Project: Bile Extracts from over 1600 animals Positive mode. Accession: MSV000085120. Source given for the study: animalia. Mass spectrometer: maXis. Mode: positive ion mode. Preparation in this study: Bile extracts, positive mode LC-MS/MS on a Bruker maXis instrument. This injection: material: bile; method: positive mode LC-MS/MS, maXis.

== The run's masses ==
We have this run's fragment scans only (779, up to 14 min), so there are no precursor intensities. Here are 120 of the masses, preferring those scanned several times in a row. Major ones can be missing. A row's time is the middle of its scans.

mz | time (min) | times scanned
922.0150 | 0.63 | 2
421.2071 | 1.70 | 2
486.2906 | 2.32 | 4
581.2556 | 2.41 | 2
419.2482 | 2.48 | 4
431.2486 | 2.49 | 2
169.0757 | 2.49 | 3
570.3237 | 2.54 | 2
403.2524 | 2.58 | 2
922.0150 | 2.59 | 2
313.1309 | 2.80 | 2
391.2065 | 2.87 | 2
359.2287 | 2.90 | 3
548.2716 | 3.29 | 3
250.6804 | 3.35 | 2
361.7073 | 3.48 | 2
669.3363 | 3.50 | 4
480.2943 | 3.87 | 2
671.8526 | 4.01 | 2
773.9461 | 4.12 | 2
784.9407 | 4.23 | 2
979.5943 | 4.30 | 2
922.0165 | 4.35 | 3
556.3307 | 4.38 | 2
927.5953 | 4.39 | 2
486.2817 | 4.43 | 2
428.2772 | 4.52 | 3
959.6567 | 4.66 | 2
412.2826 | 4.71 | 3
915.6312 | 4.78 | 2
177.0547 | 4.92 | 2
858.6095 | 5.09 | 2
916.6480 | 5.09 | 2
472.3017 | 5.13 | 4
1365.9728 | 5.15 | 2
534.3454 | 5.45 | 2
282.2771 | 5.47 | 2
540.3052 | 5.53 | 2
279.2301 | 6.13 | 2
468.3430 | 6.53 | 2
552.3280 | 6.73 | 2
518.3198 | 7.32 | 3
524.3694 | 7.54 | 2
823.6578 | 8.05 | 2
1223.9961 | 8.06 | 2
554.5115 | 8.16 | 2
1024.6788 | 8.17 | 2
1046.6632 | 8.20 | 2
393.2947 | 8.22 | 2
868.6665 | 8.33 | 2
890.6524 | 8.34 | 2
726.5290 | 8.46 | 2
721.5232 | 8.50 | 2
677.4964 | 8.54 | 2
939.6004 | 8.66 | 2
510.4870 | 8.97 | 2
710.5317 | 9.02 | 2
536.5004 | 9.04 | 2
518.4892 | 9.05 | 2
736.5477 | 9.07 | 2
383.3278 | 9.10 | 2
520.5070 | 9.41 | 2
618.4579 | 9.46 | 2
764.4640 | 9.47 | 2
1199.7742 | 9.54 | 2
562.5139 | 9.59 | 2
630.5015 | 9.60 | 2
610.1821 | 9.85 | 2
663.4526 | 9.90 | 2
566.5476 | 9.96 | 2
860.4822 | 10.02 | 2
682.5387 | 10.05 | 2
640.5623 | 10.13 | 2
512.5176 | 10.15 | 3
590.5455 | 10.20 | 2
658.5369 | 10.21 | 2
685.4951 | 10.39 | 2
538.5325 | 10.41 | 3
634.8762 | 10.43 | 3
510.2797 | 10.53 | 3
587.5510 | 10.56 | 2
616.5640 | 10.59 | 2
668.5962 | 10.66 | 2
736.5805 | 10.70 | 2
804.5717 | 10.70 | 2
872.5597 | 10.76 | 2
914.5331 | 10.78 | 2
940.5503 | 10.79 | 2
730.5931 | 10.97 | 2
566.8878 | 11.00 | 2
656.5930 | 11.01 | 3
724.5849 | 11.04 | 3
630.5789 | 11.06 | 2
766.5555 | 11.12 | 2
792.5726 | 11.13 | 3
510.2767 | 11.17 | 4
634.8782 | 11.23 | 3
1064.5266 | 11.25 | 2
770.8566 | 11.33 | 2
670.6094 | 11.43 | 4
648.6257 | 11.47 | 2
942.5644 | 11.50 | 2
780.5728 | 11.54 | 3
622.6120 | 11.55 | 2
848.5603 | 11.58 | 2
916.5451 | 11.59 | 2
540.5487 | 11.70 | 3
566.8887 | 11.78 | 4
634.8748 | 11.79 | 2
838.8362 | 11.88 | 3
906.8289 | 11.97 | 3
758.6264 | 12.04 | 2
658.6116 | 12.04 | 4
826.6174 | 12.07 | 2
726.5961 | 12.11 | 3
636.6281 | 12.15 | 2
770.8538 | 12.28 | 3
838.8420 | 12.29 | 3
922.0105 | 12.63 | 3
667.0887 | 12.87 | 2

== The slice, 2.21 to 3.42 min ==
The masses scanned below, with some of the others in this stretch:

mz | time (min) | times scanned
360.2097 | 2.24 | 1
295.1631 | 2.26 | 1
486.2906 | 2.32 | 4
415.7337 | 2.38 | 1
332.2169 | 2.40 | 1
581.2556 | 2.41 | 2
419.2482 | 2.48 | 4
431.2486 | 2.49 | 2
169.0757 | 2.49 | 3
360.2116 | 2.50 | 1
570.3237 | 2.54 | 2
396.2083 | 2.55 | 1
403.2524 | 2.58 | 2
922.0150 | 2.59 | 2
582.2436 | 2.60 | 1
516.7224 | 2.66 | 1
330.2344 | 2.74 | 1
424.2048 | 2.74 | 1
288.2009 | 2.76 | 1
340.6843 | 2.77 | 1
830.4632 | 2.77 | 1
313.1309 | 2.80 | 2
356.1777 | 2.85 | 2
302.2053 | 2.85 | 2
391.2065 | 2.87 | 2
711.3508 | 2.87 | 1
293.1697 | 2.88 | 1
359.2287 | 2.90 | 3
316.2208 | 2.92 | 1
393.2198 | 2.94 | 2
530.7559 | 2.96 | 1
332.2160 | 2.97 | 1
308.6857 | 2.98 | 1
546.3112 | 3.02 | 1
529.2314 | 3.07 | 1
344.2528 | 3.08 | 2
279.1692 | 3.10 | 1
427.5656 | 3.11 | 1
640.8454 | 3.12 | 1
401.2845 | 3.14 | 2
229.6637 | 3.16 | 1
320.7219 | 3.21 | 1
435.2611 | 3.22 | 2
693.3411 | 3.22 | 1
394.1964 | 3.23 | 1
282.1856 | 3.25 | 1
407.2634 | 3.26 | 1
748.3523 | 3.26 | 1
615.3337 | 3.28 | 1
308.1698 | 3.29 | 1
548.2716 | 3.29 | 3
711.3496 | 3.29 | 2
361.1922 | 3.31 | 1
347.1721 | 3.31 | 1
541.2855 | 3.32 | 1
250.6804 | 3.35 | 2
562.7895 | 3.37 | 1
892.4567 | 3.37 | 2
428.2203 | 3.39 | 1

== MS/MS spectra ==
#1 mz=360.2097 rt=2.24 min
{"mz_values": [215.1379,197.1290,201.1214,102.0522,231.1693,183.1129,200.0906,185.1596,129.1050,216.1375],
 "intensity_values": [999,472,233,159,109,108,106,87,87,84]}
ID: Ion formula probably C16H30N3O6+.
Fragment ions:
m/z 183.1129 C9H15N2O2+
m/z 197.1290 C10H17N2O2+
m/z 200.0906 C9H14NO4+
m/z 201.1214 C9H17N2O3+
m/z 215.1379 C10H19N2O3+
m/z 216.1375 C14H18NO+
m/z 231.1693 C11H23N2O3+

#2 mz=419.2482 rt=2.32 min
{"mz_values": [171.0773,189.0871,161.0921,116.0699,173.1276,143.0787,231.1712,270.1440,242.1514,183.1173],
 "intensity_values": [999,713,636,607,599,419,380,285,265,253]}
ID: [M+H]+ of C18H34N4O7; a weak lead is CC(C)CC(NC(=O)C(NC(=O)C(NC(=O)C(N)CO)C(C)O)C(C)C)C(=O)O or something close to it.
Candidates for C18H34N4O7 [M+H]+, with the chance of each:
CC(C)CC(NC(=O)C(NC(=O)C(NC(=O)C(N)CO)C(C)O)C(C)C)C(=O)O, p=0.21
CCC(C)C(NC(=O)C(NC(=O)C(NC(=O)C(N)CO)C(C)O)C(C)C)C(=O)O (in silico), p=0.04
none of these, p=0.75
Fragment ions:
m/z 116.0699 C5H10NO2+
m/z 161.0921 C6H13N2O3+
m/z 171.0773 C7H11N2O3+
m/z 173.1276 C8H17N2O2+
m/z 183.1173 C14H15+
m/z 189.0871 C7H13N2O4+
m/z 270.1440 C12H20N3O4+

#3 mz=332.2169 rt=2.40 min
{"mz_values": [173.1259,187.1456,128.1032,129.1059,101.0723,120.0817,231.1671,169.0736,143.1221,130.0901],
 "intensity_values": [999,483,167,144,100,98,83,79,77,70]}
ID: Ion formula probably C15H30N3O5+. A better scan would help confirm this.
Candidates for C15H29N3O5 [M+H]+, with the chance of each:
Ser-Ile-Ile, CCC(C)C(NC(=O)C(NC(=O)C(N)CO)C(C)CC)C(=O)O, p=0.10
Thr-Val-Leu, CC(C)CC(NC(=O)C(NC(=O)C(N)C(C)O)C(C)C)C(=O)O, p=0.09
Ser-Leu-Leu, CC(C)CC(NC(=O)C(CC(C)C)NC(=O)C(N)CO)C(=O)O, p=0.06
Ser-Ile-Leu, CCC(C)C(NC(=O)C(N)CO)C(=O)NC(CC(C)C)C(=O)O, p=0.04
Ser-Leu-Ile, CCC(C)C(NC(=O)C(CC(C)C)NC(=O)C(N)CO)C(=O)O, p=0.04
none of these, p=0.67
Fragment ions:
m/z 101.0723 C4H9N2O+
m/z 120.0817 C8H10N+
m/z 173.1259 C8H17N2O2+
m/z 231.1671 C11H23N2O3+

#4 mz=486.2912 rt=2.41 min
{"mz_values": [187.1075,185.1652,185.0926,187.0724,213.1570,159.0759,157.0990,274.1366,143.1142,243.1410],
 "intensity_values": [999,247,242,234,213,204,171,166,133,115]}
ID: C22H40N5O7+; most likely C22H39N5O7 as [M+H]+. No structure assigned. Likely class: Polypeptides. A better scan would help confirm this.
Fragment ions:
m/z 157.0990 C12H13+
m/z 159.0759 C6H11N2O3+
m/z 185.0926 C8H13N2O3+
m/z 185.1652 C10H21N2O+
m/z 187.0724 C7H11N2O4+
m/z 187.1075 C8H15N2O3+

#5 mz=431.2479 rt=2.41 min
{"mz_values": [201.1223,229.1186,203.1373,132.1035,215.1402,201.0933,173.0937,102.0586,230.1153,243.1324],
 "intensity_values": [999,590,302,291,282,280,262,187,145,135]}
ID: Ion formula probably C19H35N4O7+. This spectrum alone may not be enough to confirm it.
Fragment ions:
m/z 201.1223 C9H17N2O3+
m/z 203.1373 C9H19N2O3+
m/z 229.1186 C10H17N2O4+
m/z 243.1324 C11H19N2O4+

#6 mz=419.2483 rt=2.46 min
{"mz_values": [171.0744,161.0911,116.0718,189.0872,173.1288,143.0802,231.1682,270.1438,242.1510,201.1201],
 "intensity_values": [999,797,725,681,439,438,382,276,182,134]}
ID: [M+H]+ of C18H34N4O7; a weak lead is CC(C)CC(NC(=O)C(NC(=O)C(NC(=O)C(N)CO)C(C)O)C(C)C)C(=O)O or something close to it.
Candidates for C18H34N4O7 [M+H]+, with the chance of each:
CC(C)CC(NC(=O)C(NC(=O)C(NC(=O)C(N)CO)C(C)O)C(C)C)C(=O)O, p=0.22
CCC(C)C(NC(=O)C(NC(=O)C(NC(=O)C(N)CO)C(C)O)C(C)C)C(=O)O (in silico), p=0.04
none of these, p=0.74
Fragment ions:
m/z 116.0718 C5H10NO2+
m/z 143.0802 C6H11N2O2+
m/z 161.0911 C6H13N2O3+
m/z 171.0744 C7H11N2O3+
m/z 173.1288 C8H17N2O2+
m/z 189.0872 C7H13N2O4+
m/z 231.1682 C11H23N2O3+
m/z 270.1438 C12H20N3O4+

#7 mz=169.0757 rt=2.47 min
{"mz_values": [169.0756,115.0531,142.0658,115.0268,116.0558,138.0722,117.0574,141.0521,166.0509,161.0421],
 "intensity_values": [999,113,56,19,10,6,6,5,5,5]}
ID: [M+H]+ of C11H8N2; best candidate, uncertain: Norharman, c1ccc2c(c1)[nH]c1cnccc12. Likely class: Indoles and derivatives.
Candidates for C11H8N2 [M+H]+, with the chance of each:
Norharman, c1ccc2c(c1)[nH]c1cnccc12, p=0.56
5-Carboline, c1ccc2c(c1)[nH]c1ccncc12, p=0.05
none of these, p=0.39
Fragment ions:
m/z 115.0531 C9H7+ (loss of C2H2N2)
m/z 142.0658 C10H8N+ (loss of HCN)
m/z 169.0756 C11H9N2+ (precursor)

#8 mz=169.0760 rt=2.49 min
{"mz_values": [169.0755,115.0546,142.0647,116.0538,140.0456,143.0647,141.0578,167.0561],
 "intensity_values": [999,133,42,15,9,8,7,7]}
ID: [M+H]+ of C11H8N2; best candidate, uncertain: Norharman, c1ccc2c(c1)[nH]c1cnccc12.
Candidates for C11H8N2 [M+H]+, with the chance of each:
Norharman, c1ccc2c(c1)[nH]c1cnccc12, p=0.58
5-Carboline, c1ccc2c(c1)[nH]c1ccncc12, p=0.05
none of these, p=0.37
Fragment ions:
m/z 115.0546 C9H7+ (loss of C2H2N2)
m/z 142.0647 C10H8N+ (loss of HCN)
m/z 169.0755 C11H9N2+ (precursor)

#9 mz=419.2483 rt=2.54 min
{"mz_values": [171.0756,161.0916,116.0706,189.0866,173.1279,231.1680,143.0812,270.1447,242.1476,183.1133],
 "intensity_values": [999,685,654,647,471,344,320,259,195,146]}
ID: [M+H]+ of C18H34N4O7; a weak lead is CC(C)CC(NC(=O)C(NC(=O)C(NC(=O)C(N)CO)C(C)O)C(C)C)C(=O)O or something close to it.
Candidates for C18H34N4O7 [M+H]+, with the chance of each:
CC(C)CC(NC(=O)C(NC(=O)C(NC(=O)C(N)CO)C(C)O)C(C)C)C(=O)O, p=0.22
CCC(C)C(NC(=O)C(NC(=O)C(NC(=O)C(N)CO)C(C)O)C(C)C)C(=O)O (in silico), p=0.04
none of these, p=0.74
Fragment ions:
m/z 116.0706 C5H10NO2+
m/z 143.0812 C6H11N2O2+
m/z 161.0916 C6H13N2O3+
m/z 171.0756 C7H11N2O3+
m/z 173.1279 C8H17N2O2+
m/z 183.1133 C9H15N2O2+
m/z 189.0866 C7H13N2O4+
m/z 231.1680 C11H23N2O3+
m/z 242.1476 C11H20N3O3+
m/z 270.1447 C12H20N3O4+

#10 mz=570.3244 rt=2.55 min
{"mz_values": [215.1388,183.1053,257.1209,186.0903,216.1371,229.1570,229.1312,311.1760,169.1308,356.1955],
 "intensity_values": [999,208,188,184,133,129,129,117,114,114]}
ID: Ion formula probably C25H44N7O8+. A better scan would help confirm this.
Fragment ions:
m/z 186.0903 C12H12NO+
m/z 215.1388 C10H19N2O3+
m/z 216.1371 C14H18NO+
m/z 229.1570 C16H21O+
m/z 356.1955 C15H26N5O5+

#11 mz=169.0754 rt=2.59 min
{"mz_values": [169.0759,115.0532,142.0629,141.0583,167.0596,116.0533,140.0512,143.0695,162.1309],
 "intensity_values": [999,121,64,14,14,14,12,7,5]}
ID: [M+H]+ of C11H8N2; best candidate, uncertain: Norharman, c1ccc2c(c1)[nH]c1cnccc12. A better scan would help confirm this.
Candidates for C11H8N2 [M+H]+, with the chance of each:
Norharman, c1ccc2c(c1)[nH]c1cnccc12, p=0.58
Carboline, c1ccc2c(c1)[nH]c1ncccc12, p=0.04
none of these, p=0.38
Fragment ions:
m/z 115.0532 C9H7+ (loss of C2H2N2)
m/z 142.0629 C10H8N+ (loss of HCN)
m/z 169.0759 C11H9N2+ (precursor)

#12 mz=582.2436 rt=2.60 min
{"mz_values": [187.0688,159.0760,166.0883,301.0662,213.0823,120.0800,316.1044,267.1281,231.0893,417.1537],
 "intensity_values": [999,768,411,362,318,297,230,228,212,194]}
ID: Formula: undetermined. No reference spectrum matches.

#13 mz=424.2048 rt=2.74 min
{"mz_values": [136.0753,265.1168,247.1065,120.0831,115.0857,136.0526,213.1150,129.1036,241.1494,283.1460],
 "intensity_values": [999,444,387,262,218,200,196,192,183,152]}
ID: Fragments with one fitting formula: 129.1036 C6H13N2O+, 115.0857 C5H11N2O+. Formula: undetermined. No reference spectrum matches.

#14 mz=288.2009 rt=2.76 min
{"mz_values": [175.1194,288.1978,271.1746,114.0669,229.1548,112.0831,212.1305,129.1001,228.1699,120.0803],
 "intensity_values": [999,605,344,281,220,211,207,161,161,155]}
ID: Neutral losses: NH3 to 271.1746. Formula: undetermined. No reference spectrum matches.

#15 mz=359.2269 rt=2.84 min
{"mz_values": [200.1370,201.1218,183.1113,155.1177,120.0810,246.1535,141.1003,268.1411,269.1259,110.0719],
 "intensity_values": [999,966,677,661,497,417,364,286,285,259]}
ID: [M+H]+ of C16H30N4O5; a weak lead is Asn-Ile-Leu, CCC(C)C(NC(=O)C(N)CC(N)=O)C(=O)NC(CC(C)C)C(=O)O or something close to it. A better scan would help confirm this.
Fragment ions:
m/z 110.0719 C5H8N3+
m/z 120.0810 C8H10N+
m/z 141.1003 C7H13N2O+
m/z 155.1177 C8H15N2O+
m/z 183.1113 C9H15N2O2+
m/z 200.1370 C9H18N3O2+
m/z 201.1218 C9H17N2O3+

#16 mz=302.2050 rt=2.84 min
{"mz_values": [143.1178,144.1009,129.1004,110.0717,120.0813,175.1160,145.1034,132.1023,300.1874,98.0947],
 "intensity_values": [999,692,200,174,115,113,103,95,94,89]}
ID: C14H28N3O4+; most likely C14H27N3O4 as [M+H]+. No structure assigned. A better scan would help confirm this.
Candidates for C14H27N3O4 [M+H]+, with the chance of each:
Gly-Ile-Ile, CCC(C)C(NC(=O)C(NC(=O)CN)C(C)CC)C(=O)O, p=0.05
Gly-Ile-Leu, CCC(C)C(NC(=O)CN)C(=O)NC(CC(C)C)C(=O)O, p=0.03
Gly-Leu-Ile, CCC(C)C(NC(=O)C(CC(C)C)NC(=O)CN)C(=O)O, p=0.03
none of these, p=0.89
Fragment ions:
m/z 98.0947 C6H12N+
m/z 110.0717 C5H8N3+
m/z 120.0813 C8H10N+
m/z 129.1004 C6H13N2O+
m/z 132.1023 C6H14NO2+
m/z 143.1178 C7H15N2O+
m/z 144.1009 C7H14NO2+

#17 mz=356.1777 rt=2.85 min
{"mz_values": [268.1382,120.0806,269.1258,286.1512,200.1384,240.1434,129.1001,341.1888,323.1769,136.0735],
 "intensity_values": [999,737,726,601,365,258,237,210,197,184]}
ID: Ion formula probably C14H31NO7P+. A better scan would help confirm this.

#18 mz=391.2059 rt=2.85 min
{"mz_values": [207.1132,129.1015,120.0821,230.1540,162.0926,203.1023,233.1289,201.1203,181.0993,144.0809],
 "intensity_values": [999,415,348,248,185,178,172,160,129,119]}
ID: Ion formula probably C17H31N2O8+. This spectrum alone may not be enough to confirm it.
Fragment ions:
m/z 120.0821 C8H10N+
m/z 129.1015 C6H13N2O+
m/z 144.0809 C10H10N+
m/z 162.0926 C10H12NO+
m/z 181.0993 C14H13+
m/z 203.1023 C8H15N2O4+
m/z 207.1132 C11H15N2O2+
m/z 230.1540 C15H20NO+

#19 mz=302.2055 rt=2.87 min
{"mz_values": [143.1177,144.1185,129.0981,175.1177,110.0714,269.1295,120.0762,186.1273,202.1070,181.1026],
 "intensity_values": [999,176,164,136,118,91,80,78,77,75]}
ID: C14H28N3O4+; most likely C14H27N3O4 as [M+H]+. No structure assigned.
Candidates for C14H27N3O4 [M+H]+, with the chance of each:
Gly-Ile-Ile, CCC(C)C(NC(=O)C(NC(=O)CN)C(C)CC)C(=O)O, p=0.07
Gly-Ile-Leu, CCC(C)C(NC(=O)CN)C(=O)NC(CC(C)C)C(=O)O, p=0.05
Gly-Leu-Ile, CCC(C)C(NC(=O)C(CC(C)C)NC(=O)CN)C(=O)O, p=0.04
none of these, p=0.84
Fragment ions:
m/z 110.0714 C5H8N3+
m/z 120.0762 C3H10N3O2+
m/z 143.1177 C7H15N2O+
m/z 186.1273 C13H16N+
m/z 202.1070 C9H16NO4+

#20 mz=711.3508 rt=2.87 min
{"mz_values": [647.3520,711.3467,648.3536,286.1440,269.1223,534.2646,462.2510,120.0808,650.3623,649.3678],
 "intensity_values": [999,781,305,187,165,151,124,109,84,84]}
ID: Formula: undetermined. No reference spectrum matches.

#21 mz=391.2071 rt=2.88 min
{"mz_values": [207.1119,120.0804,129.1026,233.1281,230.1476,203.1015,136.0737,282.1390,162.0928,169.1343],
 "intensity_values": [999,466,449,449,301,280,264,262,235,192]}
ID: Ion formula probably C17H31N2O8+. This spectrum alone may not be enough to confirm it.
Fragment ions:
m/z 120.0804 C8H10N+
m/z 129.1026 C6H13N2O+
m/z 136.0737 C8H10NO+
m/z 162.0928 C10H12NO+
m/z 169.1343 C9H17N2O+
m/z 203.1015 C8H15N2O4+
m/z 207.1119 C11H15N2O2+

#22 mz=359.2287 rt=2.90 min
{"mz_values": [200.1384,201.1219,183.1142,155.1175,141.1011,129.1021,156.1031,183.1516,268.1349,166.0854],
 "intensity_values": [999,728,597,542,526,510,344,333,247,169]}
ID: [M+H]+ of C16H30N4O5; a weak lead is Asn-Ile-Leu, CCC(C)C(NC(=O)C(N)CC(N)=O)C(=O)NC(CC(C)C)C(=O)O or something close to it.
Fragment ions:
m/z 129.1021 C6H13N2O+
m/z 141.1011 C7H13N2O+
m/z 155.1175 C8H15N2O+
m/z 156.1031 C8H14NO2+
m/z 166.0854 C9H12NO2+
m/z 200.1384 C9H18N3O2+
m/z 201.1219 C9H17N2O3+

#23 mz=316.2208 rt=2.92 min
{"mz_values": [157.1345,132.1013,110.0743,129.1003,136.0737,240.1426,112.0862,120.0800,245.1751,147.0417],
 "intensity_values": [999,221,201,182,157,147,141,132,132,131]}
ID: Formula: undetermined. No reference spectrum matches.

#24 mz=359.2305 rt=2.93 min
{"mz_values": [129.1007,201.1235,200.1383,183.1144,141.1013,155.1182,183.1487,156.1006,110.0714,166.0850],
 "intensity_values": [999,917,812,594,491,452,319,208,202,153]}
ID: [M+H]+ of C16H30N4O5; a weak lead is Asn-Ile-Leu, CCC(C)C(NC(=O)C(N)CC(N)=O)C(=O)NC(CC(C)C)C(=O)O or something close to it.
Fragment ions:
m/z 110.0714 C5H8N3+
m/z 129.1007 C6H13N2O+
m/z 141.1013 C7H13N2O+
m/z 155.1182 C8H15N2O+
m/z 156.1006 C8H14NO2+
m/z 166.0850 C9H12NO2+
m/z 183.1487 C10H19N2O+
m/z 200.1383 C9H18N3O2+
m/z 201.1235 C9H17N2O3+

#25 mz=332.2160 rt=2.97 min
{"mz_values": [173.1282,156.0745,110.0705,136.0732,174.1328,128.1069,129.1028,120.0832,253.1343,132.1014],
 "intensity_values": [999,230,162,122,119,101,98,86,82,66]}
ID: C15H30N3O5+; most likely C15H29N3O5 as [M+H]+. No structure assigned. A better scan would help confirm this.
Fragment ions:
m/z 110.0705 C5H8N3+
m/z 128.1069 C7H14NO+
m/z 129.1028 C6H13N2O+
m/z 132.1014 C6H14NO2+
m/z 156.0745 C6H10N3O2+
m/z 173.1282 C8H17N2O2+

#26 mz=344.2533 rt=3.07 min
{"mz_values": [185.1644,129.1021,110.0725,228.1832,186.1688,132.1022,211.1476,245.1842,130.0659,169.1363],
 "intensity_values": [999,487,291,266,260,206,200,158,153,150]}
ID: Ion formula probably C17H34N3O4+. A better scan would help confirm this.
Fragment ions:
m/z 129.1021 C6H13N2O+
m/z 130.0659 C9H8N+
m/z 132.1022 C6H14NO2+
m/z 185.1644 C10H21N2O+
m/z 211.1476 C16H19+
m/z 245.1842 C12H25N2O3+ (loss of C5H9NO)

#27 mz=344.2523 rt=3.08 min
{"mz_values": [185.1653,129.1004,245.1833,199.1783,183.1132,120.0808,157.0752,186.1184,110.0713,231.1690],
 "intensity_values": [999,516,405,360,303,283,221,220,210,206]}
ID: Ion formula probably C17H34N3O4+. A better scan would help confirm this.
Fragment ions:
m/z 110.0713 C5H8N3+
m/z 120.0808 C8H10N+
m/z 129.1004 C6H13N2O+
m/z 157.0752 C10H9N2+
m/z 183.1132 C9H15N2O2+
m/z 185.1653 C10H21N2O+
m/z 199.1783 C11H23N2O+
m/z 231.1690 C11H23N2O3+
m/z 245.1833 C12H25N2O3+ (loss of C5H9NO)

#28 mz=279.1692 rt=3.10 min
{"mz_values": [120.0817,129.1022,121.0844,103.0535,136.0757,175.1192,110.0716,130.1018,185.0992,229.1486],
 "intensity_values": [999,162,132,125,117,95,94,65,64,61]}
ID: C15H23N2O3+; most likely C15H22N2O3 as [M+H]+. No structure assigned.
Fragment ions:
m/z 103.0535 C8H7+
m/z 120.0817 C8H10N+
m/z 129.1022 C6H13N2O+
m/z 136.0757 C8H10NO+

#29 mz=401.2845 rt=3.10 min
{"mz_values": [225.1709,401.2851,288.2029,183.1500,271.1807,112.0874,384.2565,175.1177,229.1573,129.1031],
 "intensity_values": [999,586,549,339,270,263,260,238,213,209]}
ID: [M+H]+ of C18H36N6O4; a weak lead is Arg-Ile-Ile, CCC(C)C(NC(=O)C(NC(=O)C(N)CCCN=C(N)N)C(C)CC)C(=O)O or something close to it.
Fragment ions:
m/z 112.0874 C5H10N3+
m/z 129.1031 C6H13N2O+
m/z 175.1177 C6H15N4O2+
m/z 183.1500 C10H19N2O+
m/z 225.1709 C11H21N4O+
m/z 384.2565 C18H34N5O4+ (loss of NH3)
m/z 401.2851 C18H37N6O4+ (precursor)

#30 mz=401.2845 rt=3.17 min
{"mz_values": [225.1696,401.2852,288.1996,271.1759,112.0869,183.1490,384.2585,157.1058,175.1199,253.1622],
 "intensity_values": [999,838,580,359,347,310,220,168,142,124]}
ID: [M+H]+ of C18H36N6O4; a weak lead is Arg-Ile-Ile, CCC(C)C(NC(=O)C(NC(=O)C(N)CCCN=C(N)N)C(C)CC)C(=O)O or something close to it.
Fragment ions:
m/z 112.0869 C5H10N3+
m/z 183.1490 C10H19N2O+
m/z 225.1696 C11H21N4O+
m/z 271.1759 C12H23N4O3+
m/z 288.1996 C12H26N5O3+
m/z 384.2585 C18H34N5O4+ (loss of NH3)
m/z 401.2852 C18H37N6O4+ (precursor)

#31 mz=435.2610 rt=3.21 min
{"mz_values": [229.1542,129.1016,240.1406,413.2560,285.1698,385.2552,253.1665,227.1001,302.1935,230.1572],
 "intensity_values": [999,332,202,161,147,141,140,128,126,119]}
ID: Ion formula probably C20H36N4NaO5+. This ion alone may not settle the call.
Fragment ions:
m/z 129.1016 C6H13N2O+

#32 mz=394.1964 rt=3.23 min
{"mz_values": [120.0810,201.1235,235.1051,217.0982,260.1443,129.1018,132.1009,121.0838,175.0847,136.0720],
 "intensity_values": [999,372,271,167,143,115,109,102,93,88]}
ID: C19H28N3O6+; most likely C19H27N3O6 as [M+H]+. No structure assigned.
Candidates for C19H27N3O6 [M+H]+, with the chance of each:
Phe-Asp-Leu, CC(C)CC(NC(=O)C(CC(=O)O)NC(=O)C(N)Cc1ccccc1)C(=O)O, p=0.16
Phe-Asp-Ile, CCC(C)C(NC(=O)C(CC(=O)O)NC(=O)C(N)Cc1ccccc1)C(=O)O, p=0.10
Leu-Asp-Phe, CC(C)CC(N)C(=O)NC(CC(=O)O)C(=O)NC(Cc1ccccc1)C(=O)O, p=0.08
Asp-Phe-Leu, CC(C)CC(NC(=O)C(Cc1ccccc1)NC(=O)C(N)CC(=O)O)C(=O)O, p=0.08
Asp-Leu-Phe, CC(C)CC(NC(=O)C(N)CC(=O)O)C(=O)NC(Cc1ccccc1)C(=O)O, p=0.08
none of these, p=0.50
Fragment ions:
m/z 120.0810 C8H10N+
m/z 129.1018 C6H13N2O+
m/z 132.1009 C6H14NO2+
m/z 136.0720 C3H10N3O3+
m/z 175.0847 C10H11N2O+
m/z 201.1235 C9H17N2O3+
m/z 235.1051 C12H15N2O3+

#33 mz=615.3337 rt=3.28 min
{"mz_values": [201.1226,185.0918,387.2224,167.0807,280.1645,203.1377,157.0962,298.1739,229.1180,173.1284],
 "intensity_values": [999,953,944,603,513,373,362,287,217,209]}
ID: C27H47N6O10+; most likely C27H46N6O10 as [M+H]+. No structure assigned.
Fragment ions:
m/z 157.0962 C7H13N2O2+
m/z 167.0807 C8H11N2O2+
m/z 173.1284 C8H17N2O2+
m/z 185.0918 C8H13N2O3+
m/z 201.1226 C9H17N2O3+
m/z 203.1377 C9H19N2O3+
m/z 280.1645 C14H22N3O3+

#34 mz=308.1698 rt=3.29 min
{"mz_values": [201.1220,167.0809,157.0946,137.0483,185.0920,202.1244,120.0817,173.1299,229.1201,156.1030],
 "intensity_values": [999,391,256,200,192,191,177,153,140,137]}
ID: Formula: undetermined. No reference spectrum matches.

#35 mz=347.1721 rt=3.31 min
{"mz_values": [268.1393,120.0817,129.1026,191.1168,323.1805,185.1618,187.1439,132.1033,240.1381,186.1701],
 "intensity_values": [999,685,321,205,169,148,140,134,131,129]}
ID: Fragments with one fitting formula: 132.1033 C6H14NO2+. Formula: undetermined. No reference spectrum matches.

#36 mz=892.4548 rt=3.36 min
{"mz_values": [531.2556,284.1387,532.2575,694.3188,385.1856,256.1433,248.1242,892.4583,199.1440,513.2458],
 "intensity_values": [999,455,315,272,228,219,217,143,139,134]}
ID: [M+H]+ of C44H61N9O11; probably CC(C)C(N)C(=O)NC(C(=O)NC(Cc1ccc(O)cc1)C(=O)N1CCCC1C(=O)NC(Cc1c[nH]c2ccccc12)C(=O)NC(C(=O)NC(CCC(N)=O)C(=O)O)C(C)O)C(C)C or a near isomer.
Fragment ions:
m/z 199.1440 C10H19N2O2+
m/z 256.1433 C15H18N3O+
m/z 892.4583 C44H62N9O11+ (precursor)

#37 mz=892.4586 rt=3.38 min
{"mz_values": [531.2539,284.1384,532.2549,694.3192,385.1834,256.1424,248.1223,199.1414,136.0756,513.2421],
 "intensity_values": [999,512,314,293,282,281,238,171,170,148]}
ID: [M+H]+ of C44H61N9O11; probably CC(C)C(N)C(=O)NC(C(=O)NC(Cc1ccc(O)cc1)C(=O)N1CCCC1C(=O)NC(Cc1c[nH]c2ccccc12)C(=O)NC(C(=O)NC(CCC(N)=O)C(=O)O)C(C)O)C(C)C or a near isomer.
Fragment ions:
m/z 136.0756 C8H10NO+

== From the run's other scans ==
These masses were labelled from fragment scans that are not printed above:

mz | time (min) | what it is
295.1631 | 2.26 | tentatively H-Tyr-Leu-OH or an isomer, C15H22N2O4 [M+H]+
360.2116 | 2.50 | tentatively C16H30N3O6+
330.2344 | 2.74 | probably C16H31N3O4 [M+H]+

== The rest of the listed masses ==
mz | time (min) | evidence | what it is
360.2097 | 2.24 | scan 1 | tentatively C16H30N3O6+
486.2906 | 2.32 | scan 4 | probably C22H39N5O7 [M+H]+
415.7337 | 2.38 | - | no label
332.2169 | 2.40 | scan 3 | tentatively C15H30N3O5+
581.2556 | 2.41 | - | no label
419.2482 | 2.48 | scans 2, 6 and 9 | tentatively CC(C)CC(NC(=O)C(NC(=O)C(NC(=O)C(N)CO)C(C)O)C(C)C)C(=O)O or an isomer, C18H34N4O7 [M+H]+
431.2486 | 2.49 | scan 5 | tentatively C19H35N4O7+
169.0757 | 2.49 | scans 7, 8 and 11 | tentatively Norharman, C11H8N2 [M+H]+
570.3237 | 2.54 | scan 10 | tentatively C25H44N7O8+
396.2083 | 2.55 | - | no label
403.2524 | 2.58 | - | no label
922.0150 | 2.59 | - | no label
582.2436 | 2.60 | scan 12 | no label
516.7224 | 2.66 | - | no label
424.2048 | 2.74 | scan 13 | no label
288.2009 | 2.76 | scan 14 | no label
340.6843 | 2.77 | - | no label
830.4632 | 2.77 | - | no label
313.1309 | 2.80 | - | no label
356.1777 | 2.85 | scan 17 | tentatively C14H31NO7P+
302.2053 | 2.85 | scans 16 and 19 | probably C14H27N3O4 [M+H]+
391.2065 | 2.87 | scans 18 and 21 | tentatively C17H31N2O8+
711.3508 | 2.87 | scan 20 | no label
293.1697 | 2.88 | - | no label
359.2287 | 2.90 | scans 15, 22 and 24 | tentatively Asn-Ile-Leu or an isomer, C16H30N4O5 [M+H]+
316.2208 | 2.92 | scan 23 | no label
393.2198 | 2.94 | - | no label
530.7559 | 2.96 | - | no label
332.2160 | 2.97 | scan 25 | probably C15H29N3O5 [M+H]+
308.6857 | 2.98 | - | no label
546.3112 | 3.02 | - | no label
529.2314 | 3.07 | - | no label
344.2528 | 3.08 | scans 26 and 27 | tentatively C17H34N3O4+
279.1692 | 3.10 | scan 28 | probably C15H22N2O3 [M+H]+
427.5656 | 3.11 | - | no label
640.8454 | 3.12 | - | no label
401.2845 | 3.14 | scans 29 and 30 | tentatively Arg-Ile-Ile or an isomer, C18H36N6O4 [M+H]+
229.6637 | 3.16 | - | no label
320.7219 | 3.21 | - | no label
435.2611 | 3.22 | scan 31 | tentatively C20H36N4NaO5+
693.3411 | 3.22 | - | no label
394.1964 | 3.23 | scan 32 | probably C19H27N3O6 [M+H]+
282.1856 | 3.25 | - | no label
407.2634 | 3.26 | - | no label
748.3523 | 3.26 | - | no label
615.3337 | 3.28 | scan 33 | probably C27H46N6O10 [M+H]+
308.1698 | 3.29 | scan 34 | no label
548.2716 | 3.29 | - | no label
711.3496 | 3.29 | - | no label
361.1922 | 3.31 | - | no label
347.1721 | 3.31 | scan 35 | no label
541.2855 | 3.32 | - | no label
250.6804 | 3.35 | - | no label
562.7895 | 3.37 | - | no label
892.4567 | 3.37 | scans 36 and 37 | likely CC(C)C(N)C(=O)NC(C(=O)NC(Cc1ccc(O)cc1)C(=O)N1CCCC1C(=O)NC(Cc1c[nH]c2ccccc12)C(=O)NC(C(=O)NC(CCC(N)=O)C(=O)O)C(C)O)C(C)C or an isomer, C44H61N9O11 [M+H]+
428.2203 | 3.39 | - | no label